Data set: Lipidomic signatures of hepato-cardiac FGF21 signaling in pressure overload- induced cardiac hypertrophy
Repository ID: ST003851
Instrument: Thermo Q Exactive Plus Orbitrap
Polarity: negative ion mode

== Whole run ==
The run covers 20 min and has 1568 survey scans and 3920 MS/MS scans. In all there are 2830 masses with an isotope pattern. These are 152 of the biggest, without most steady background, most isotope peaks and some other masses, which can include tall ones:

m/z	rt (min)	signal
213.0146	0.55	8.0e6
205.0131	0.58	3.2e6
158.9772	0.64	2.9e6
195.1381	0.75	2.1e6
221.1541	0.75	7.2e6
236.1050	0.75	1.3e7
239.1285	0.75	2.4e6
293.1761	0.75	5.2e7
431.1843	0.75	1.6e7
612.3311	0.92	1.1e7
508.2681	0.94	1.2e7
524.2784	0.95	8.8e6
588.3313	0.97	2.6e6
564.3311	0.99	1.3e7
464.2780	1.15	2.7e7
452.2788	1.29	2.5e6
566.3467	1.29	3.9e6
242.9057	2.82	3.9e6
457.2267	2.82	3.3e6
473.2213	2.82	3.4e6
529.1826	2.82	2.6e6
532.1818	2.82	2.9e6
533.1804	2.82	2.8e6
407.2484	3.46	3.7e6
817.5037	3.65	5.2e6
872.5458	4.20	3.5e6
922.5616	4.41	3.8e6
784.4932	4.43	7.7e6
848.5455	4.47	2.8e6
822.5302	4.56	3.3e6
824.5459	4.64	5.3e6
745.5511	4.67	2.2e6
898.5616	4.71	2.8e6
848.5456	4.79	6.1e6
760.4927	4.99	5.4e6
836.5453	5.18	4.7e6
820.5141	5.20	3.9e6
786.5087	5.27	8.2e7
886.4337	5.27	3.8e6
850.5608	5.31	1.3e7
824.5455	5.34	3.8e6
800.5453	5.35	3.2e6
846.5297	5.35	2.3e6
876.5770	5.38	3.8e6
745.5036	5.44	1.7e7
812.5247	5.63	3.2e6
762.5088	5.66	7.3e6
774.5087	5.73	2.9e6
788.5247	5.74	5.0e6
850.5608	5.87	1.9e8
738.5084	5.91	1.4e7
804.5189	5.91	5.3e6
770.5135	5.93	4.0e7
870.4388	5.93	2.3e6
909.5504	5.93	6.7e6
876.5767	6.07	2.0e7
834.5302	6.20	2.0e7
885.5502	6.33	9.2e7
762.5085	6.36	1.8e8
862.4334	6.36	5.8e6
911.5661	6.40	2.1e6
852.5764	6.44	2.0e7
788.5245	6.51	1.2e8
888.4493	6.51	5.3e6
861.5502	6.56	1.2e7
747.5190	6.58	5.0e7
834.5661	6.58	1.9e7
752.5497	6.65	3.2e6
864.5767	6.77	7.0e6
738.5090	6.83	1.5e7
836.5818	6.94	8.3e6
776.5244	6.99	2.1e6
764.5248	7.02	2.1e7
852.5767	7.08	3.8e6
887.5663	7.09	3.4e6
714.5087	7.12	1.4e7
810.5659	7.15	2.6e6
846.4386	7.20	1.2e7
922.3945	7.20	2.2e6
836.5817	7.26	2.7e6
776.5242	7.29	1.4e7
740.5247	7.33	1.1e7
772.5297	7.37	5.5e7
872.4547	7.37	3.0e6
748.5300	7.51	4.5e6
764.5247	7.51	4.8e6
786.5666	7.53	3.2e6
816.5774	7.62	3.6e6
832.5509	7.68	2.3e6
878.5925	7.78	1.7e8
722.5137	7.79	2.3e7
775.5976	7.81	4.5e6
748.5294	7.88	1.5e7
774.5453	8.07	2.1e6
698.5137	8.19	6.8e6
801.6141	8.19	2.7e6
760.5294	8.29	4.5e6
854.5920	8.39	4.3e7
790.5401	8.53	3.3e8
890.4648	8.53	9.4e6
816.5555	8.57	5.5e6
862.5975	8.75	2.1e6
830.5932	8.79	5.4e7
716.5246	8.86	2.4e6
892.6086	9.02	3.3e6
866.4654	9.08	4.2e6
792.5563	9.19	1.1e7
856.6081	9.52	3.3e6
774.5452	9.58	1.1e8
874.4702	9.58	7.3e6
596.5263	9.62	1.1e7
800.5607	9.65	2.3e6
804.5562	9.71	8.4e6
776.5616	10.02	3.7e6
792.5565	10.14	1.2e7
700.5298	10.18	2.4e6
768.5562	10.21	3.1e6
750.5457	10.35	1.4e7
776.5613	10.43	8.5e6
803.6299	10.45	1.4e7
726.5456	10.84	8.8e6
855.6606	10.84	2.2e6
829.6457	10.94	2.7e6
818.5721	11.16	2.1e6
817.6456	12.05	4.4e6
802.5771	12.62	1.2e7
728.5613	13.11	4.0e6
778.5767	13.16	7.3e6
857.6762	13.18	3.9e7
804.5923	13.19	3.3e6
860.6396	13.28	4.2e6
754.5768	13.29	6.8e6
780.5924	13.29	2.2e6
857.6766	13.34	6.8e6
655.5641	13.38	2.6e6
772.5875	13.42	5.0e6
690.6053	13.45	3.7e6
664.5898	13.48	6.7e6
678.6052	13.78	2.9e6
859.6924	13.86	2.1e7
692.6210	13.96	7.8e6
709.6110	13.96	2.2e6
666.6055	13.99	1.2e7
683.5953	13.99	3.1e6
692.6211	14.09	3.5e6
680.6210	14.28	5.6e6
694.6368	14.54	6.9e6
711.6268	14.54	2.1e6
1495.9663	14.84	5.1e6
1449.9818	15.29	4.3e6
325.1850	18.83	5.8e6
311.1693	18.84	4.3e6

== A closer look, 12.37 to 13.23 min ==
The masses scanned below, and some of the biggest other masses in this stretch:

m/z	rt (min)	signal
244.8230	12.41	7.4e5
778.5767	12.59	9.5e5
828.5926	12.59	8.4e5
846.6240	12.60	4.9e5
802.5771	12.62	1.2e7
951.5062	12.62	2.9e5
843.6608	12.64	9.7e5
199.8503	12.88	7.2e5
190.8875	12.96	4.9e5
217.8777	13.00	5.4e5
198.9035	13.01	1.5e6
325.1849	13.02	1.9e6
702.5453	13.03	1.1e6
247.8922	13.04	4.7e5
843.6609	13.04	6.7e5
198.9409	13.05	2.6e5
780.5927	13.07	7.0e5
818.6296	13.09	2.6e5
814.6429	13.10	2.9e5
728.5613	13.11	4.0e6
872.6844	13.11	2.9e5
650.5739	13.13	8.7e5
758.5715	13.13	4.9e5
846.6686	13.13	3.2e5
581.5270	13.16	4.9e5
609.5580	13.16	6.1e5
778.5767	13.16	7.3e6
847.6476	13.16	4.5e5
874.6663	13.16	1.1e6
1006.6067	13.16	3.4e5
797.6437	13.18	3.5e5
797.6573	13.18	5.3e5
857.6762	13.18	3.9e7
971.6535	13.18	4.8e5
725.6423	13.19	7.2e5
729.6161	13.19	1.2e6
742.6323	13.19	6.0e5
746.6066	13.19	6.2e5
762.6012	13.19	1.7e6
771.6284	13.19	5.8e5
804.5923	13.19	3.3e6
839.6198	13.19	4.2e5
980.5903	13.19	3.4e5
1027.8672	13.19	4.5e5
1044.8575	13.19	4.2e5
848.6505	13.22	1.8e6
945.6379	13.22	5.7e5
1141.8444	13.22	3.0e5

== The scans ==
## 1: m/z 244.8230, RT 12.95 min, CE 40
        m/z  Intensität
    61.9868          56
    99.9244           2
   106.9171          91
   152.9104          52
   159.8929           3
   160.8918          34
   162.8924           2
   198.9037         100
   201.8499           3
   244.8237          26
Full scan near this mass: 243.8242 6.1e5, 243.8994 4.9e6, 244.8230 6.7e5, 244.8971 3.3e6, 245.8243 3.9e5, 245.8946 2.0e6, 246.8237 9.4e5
Likely inorganic or metal-containing ion. (p = 0.80) The spectrum may be mixed.

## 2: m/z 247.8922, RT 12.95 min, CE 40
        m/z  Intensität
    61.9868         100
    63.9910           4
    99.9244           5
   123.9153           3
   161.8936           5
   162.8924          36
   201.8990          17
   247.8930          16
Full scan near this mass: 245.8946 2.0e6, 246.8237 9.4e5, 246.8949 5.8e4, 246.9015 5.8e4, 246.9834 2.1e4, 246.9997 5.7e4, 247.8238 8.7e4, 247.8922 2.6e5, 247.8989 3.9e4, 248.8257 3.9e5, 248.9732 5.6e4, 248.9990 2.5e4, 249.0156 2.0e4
Likely inorganic or metal-containing ion. (p = 0.80)

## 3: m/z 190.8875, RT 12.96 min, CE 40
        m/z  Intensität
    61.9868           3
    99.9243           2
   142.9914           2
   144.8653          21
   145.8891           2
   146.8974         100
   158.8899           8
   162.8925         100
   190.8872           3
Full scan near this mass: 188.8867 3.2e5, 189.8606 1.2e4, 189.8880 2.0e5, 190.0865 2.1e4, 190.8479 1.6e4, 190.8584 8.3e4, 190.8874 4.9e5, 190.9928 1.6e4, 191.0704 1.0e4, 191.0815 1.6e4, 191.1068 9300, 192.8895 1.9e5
Likely inorganic or metal-containing ion. (p = 0.80)

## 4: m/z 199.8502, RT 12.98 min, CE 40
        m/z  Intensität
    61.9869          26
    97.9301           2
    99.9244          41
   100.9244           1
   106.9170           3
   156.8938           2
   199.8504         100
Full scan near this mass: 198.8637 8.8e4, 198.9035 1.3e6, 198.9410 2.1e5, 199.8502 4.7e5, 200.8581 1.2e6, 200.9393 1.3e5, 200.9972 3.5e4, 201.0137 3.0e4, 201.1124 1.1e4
Likely inorganic or metal-containing ion. (p = 0.80)

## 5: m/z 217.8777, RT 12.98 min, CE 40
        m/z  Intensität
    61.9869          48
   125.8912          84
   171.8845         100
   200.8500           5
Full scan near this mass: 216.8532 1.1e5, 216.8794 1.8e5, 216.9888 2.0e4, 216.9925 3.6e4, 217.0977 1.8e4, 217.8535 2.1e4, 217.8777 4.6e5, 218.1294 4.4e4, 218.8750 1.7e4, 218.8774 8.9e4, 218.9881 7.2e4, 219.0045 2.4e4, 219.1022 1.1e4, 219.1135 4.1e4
Likely inorganic or metal-containing ion. (p = 0.80)

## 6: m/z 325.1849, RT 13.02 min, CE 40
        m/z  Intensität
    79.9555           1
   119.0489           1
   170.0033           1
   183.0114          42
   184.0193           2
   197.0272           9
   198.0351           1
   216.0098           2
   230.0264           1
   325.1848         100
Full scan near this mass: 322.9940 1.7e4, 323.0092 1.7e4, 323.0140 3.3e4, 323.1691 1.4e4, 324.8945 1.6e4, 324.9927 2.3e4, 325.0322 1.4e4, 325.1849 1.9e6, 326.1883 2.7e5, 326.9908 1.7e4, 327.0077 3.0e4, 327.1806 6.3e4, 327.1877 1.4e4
Peaks explained: 197.0272 C9H9O3S-, 183.0114 C8H7O3S-. Tentatively 4-dodecan-6-ylbenzenesulfonic acid, CCCCCCC(CCCCC)c1ccc(S(=O)(=O)O)cc1 or a related isomer (C18H30O3S, [M-H]-). (p = 0.52)

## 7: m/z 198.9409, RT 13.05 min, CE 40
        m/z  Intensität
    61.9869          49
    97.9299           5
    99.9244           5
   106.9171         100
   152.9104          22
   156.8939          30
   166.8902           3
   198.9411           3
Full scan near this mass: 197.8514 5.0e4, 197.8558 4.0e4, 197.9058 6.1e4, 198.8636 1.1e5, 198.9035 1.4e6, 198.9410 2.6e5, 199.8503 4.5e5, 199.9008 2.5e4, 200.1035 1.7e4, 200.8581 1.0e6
Likely inorganic or metal-containing ion. (p = 0.80) The spectrum may be mixed.

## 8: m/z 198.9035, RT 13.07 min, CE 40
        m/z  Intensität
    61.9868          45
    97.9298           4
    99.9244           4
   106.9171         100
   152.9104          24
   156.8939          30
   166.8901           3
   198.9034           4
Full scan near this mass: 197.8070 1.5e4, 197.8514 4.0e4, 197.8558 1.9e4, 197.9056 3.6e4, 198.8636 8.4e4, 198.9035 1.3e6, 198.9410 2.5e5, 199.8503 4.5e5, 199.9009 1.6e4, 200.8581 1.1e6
Likely inorganic or metal-containing ion. (p = 0.80)

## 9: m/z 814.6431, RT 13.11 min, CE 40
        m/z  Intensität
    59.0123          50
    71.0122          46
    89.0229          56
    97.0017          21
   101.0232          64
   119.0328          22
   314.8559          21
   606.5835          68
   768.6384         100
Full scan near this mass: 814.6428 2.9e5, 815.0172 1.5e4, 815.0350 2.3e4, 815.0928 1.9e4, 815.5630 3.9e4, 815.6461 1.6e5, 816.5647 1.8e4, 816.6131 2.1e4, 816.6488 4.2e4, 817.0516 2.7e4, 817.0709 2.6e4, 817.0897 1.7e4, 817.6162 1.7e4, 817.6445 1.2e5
Ion formula C46H88NO10-; adduct and structure open.

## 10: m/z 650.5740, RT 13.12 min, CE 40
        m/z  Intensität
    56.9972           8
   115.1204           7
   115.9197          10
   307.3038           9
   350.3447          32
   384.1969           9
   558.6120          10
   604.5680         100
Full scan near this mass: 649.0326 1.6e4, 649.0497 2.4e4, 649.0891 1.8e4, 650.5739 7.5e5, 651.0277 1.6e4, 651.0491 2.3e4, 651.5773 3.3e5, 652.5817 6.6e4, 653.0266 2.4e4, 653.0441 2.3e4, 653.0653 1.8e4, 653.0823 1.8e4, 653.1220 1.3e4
Ion formula C40H76NO5-; adduct and structure open. A better scan would help confirm this. (p = 0.97)

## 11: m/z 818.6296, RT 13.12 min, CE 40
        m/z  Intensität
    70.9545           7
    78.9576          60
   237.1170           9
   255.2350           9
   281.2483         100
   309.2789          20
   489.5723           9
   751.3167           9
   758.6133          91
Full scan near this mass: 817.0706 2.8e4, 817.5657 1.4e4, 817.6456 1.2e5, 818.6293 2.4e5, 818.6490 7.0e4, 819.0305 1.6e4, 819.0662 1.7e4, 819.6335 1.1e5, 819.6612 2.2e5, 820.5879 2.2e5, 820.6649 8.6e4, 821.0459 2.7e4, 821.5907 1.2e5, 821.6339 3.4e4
Fragments: 309.2789 C20H37O2-, 281.2483 C18H33O2-. Ion C45H89NO9P-, likely [M+HCOO]- of C44H88NO7P; structure open.

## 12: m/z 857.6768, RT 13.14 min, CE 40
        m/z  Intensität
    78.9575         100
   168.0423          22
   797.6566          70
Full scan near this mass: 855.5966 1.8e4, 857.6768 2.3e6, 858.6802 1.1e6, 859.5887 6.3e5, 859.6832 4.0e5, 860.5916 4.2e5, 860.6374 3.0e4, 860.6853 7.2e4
SM 42:2;O2, C47H93N2O6P, [M+HCOO]-; sphingomyelin by its class-specific fragments. Only the total of carbons and double bonds is known.

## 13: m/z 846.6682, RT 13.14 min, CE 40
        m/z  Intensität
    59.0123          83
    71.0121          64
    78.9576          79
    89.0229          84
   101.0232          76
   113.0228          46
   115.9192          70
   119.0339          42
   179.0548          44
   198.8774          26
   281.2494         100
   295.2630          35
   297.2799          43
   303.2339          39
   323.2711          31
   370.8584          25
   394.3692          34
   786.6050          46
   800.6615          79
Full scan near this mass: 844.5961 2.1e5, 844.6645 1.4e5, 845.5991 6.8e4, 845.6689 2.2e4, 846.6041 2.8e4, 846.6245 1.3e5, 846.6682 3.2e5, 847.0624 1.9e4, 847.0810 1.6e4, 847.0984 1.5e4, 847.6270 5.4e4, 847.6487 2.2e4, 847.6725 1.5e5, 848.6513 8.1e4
Assigned product ions: 800.6615 C46H90NO9-, 281.2494 C18H33O2-. Ion formula C47H92NO11-; adduct and structure open.

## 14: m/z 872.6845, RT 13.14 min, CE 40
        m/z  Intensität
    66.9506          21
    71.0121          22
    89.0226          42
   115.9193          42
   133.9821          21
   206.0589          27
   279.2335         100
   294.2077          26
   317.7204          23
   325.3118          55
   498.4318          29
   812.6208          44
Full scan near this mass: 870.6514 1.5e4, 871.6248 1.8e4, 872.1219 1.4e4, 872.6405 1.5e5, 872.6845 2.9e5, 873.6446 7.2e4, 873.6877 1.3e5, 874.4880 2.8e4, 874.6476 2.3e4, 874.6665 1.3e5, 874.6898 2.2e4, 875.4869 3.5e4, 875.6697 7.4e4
Fragment formulas: 325.3118 C21H41O2-, 294.2077 C17H28NO3-, 279.2335 C18H31O2-. Ion C49H94NO11-, likely [M+CH3COO]- of C47H91NO9; structure open.

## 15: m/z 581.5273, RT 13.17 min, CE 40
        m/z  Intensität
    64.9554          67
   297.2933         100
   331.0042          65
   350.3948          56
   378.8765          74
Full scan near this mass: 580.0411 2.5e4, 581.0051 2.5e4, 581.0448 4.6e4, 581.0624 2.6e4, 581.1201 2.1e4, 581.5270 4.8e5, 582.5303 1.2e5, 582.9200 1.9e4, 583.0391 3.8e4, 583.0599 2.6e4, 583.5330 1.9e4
Tentative composition C35H69N2O4-. Some main peaks are unassigned, so the spectrum may be mixed.

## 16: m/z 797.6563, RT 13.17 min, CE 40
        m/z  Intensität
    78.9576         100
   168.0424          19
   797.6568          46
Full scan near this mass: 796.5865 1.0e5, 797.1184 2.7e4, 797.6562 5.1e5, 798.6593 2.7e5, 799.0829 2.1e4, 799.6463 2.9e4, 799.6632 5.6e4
Tentative composition C46H90N2O6P-.

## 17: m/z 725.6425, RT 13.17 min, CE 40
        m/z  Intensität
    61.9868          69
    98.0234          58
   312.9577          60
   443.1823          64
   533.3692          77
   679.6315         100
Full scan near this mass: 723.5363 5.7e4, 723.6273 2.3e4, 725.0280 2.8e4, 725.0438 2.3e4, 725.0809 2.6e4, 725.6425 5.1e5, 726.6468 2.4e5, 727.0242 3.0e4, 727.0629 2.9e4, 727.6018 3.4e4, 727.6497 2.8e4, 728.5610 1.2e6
Tentative composition C43H85N2O6-. A better scan would help confirm this. Some main peaks are unassigned, so the spectrum may be mixed.

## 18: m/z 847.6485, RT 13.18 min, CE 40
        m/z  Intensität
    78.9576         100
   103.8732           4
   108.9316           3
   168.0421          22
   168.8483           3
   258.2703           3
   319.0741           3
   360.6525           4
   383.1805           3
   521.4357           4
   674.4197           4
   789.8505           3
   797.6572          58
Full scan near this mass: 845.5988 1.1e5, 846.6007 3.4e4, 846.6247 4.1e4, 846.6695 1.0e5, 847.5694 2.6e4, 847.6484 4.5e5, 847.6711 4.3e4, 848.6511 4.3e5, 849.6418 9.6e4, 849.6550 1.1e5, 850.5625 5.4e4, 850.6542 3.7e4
Appears at about the same time as scan 12, and together they fit one molecule, C47H93N2O6P, as [M+HCOO]- there and [M+Cl]- here. The ion is then C47H93ClN2O6P-.

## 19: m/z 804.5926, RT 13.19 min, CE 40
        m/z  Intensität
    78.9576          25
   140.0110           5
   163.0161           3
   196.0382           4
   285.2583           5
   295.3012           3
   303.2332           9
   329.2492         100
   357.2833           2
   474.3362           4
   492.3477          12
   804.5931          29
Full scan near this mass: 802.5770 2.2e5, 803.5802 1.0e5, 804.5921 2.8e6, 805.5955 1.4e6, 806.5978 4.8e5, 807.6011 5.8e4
Peaks explained: 329.2492 C22H33O2-, 303.2332 C20H31O2-, 140.0110 C2H7NO4P-. Tentatively the lipid PE O-42:6 (C47H84NO7P, [M-H]-). (p = 0.53)

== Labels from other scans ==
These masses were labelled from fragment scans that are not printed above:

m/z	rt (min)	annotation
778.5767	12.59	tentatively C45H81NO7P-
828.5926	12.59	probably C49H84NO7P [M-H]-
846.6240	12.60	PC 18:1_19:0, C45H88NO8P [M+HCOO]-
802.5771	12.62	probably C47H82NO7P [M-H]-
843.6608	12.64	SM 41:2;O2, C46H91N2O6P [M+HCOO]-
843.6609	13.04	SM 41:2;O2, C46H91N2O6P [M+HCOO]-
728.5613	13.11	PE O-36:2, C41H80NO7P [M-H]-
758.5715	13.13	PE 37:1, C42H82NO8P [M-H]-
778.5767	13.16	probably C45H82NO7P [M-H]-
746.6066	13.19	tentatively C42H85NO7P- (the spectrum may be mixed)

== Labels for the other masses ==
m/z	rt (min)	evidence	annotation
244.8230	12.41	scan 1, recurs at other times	probably an inorganic or metal-containing ion (perhaps background, or a peak's tail)
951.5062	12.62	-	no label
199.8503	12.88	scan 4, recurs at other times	probably an inorganic or metal-containing ion (perhaps background, or a peak's tail)
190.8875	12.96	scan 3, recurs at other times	probably an inorganic or metal-containing ion (perhaps background, or a peak's tail)
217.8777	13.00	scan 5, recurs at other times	probably an inorganic or metal-containing ion (perhaps background, or a peak's tail)
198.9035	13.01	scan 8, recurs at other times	probably an inorganic or metal-containing ion (perhaps background, or a peak's tail)
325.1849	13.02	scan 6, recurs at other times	tentatively 4-dodecan-6-ylbenzenesulfonic acid or an isomer, C18H30O3S [M-H]-, usually a lab contaminant (perhaps background, or a peak's tail)
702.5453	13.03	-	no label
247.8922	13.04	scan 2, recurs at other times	probably an inorganic or metal-containing ion (perhaps background, or a peak's tail)
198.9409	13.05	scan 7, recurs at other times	probably an inorganic or metal-containing ion (perhaps background, or a peak's tail)
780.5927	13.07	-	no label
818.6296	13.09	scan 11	probably C44H88NO7P [M+HCOO]-
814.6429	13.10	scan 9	probably C46H88NO10-
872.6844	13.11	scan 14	probably C47H91NO9 [M+CH3COO]-
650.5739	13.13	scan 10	probably C40H76NO5-
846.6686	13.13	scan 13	probably C47H92NO11-
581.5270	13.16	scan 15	tentatively C35H69N2O4- (the spectrum may be mixed)
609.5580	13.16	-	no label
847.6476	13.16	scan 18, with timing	probably [M+Cl]- of the molecule that gives 857.6762 (SM 42:2;O2)
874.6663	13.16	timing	probably [M+NO3]- of the molecule that gives 857.6762 (SM 42:2;O2)
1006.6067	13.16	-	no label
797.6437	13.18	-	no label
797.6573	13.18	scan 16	tentatively C46H90N2O6P-
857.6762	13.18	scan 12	SM 42:2;O2, C47H93N2O6P [M+HCOO]-
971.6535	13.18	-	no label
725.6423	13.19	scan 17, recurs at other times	tentatively C43H85N2O6- (the spectrum may be mixed) (perhaps background, or a peak's tail)
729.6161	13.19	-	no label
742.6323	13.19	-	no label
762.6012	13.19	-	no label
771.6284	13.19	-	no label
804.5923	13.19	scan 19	tentatively PE O-42:6, C47H84NO7P [M-H]-
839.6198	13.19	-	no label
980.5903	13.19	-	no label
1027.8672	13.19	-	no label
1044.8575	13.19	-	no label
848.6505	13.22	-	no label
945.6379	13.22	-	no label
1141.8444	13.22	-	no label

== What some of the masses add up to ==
- At 13.18 min, 3 masses probably come from one molecule, SM 42:2;O2 (C47H93N2O6P): 857.6762 [M+HCOO]-, 847.6476 [M+Cl]- and 874.6663 [M+NO3]-.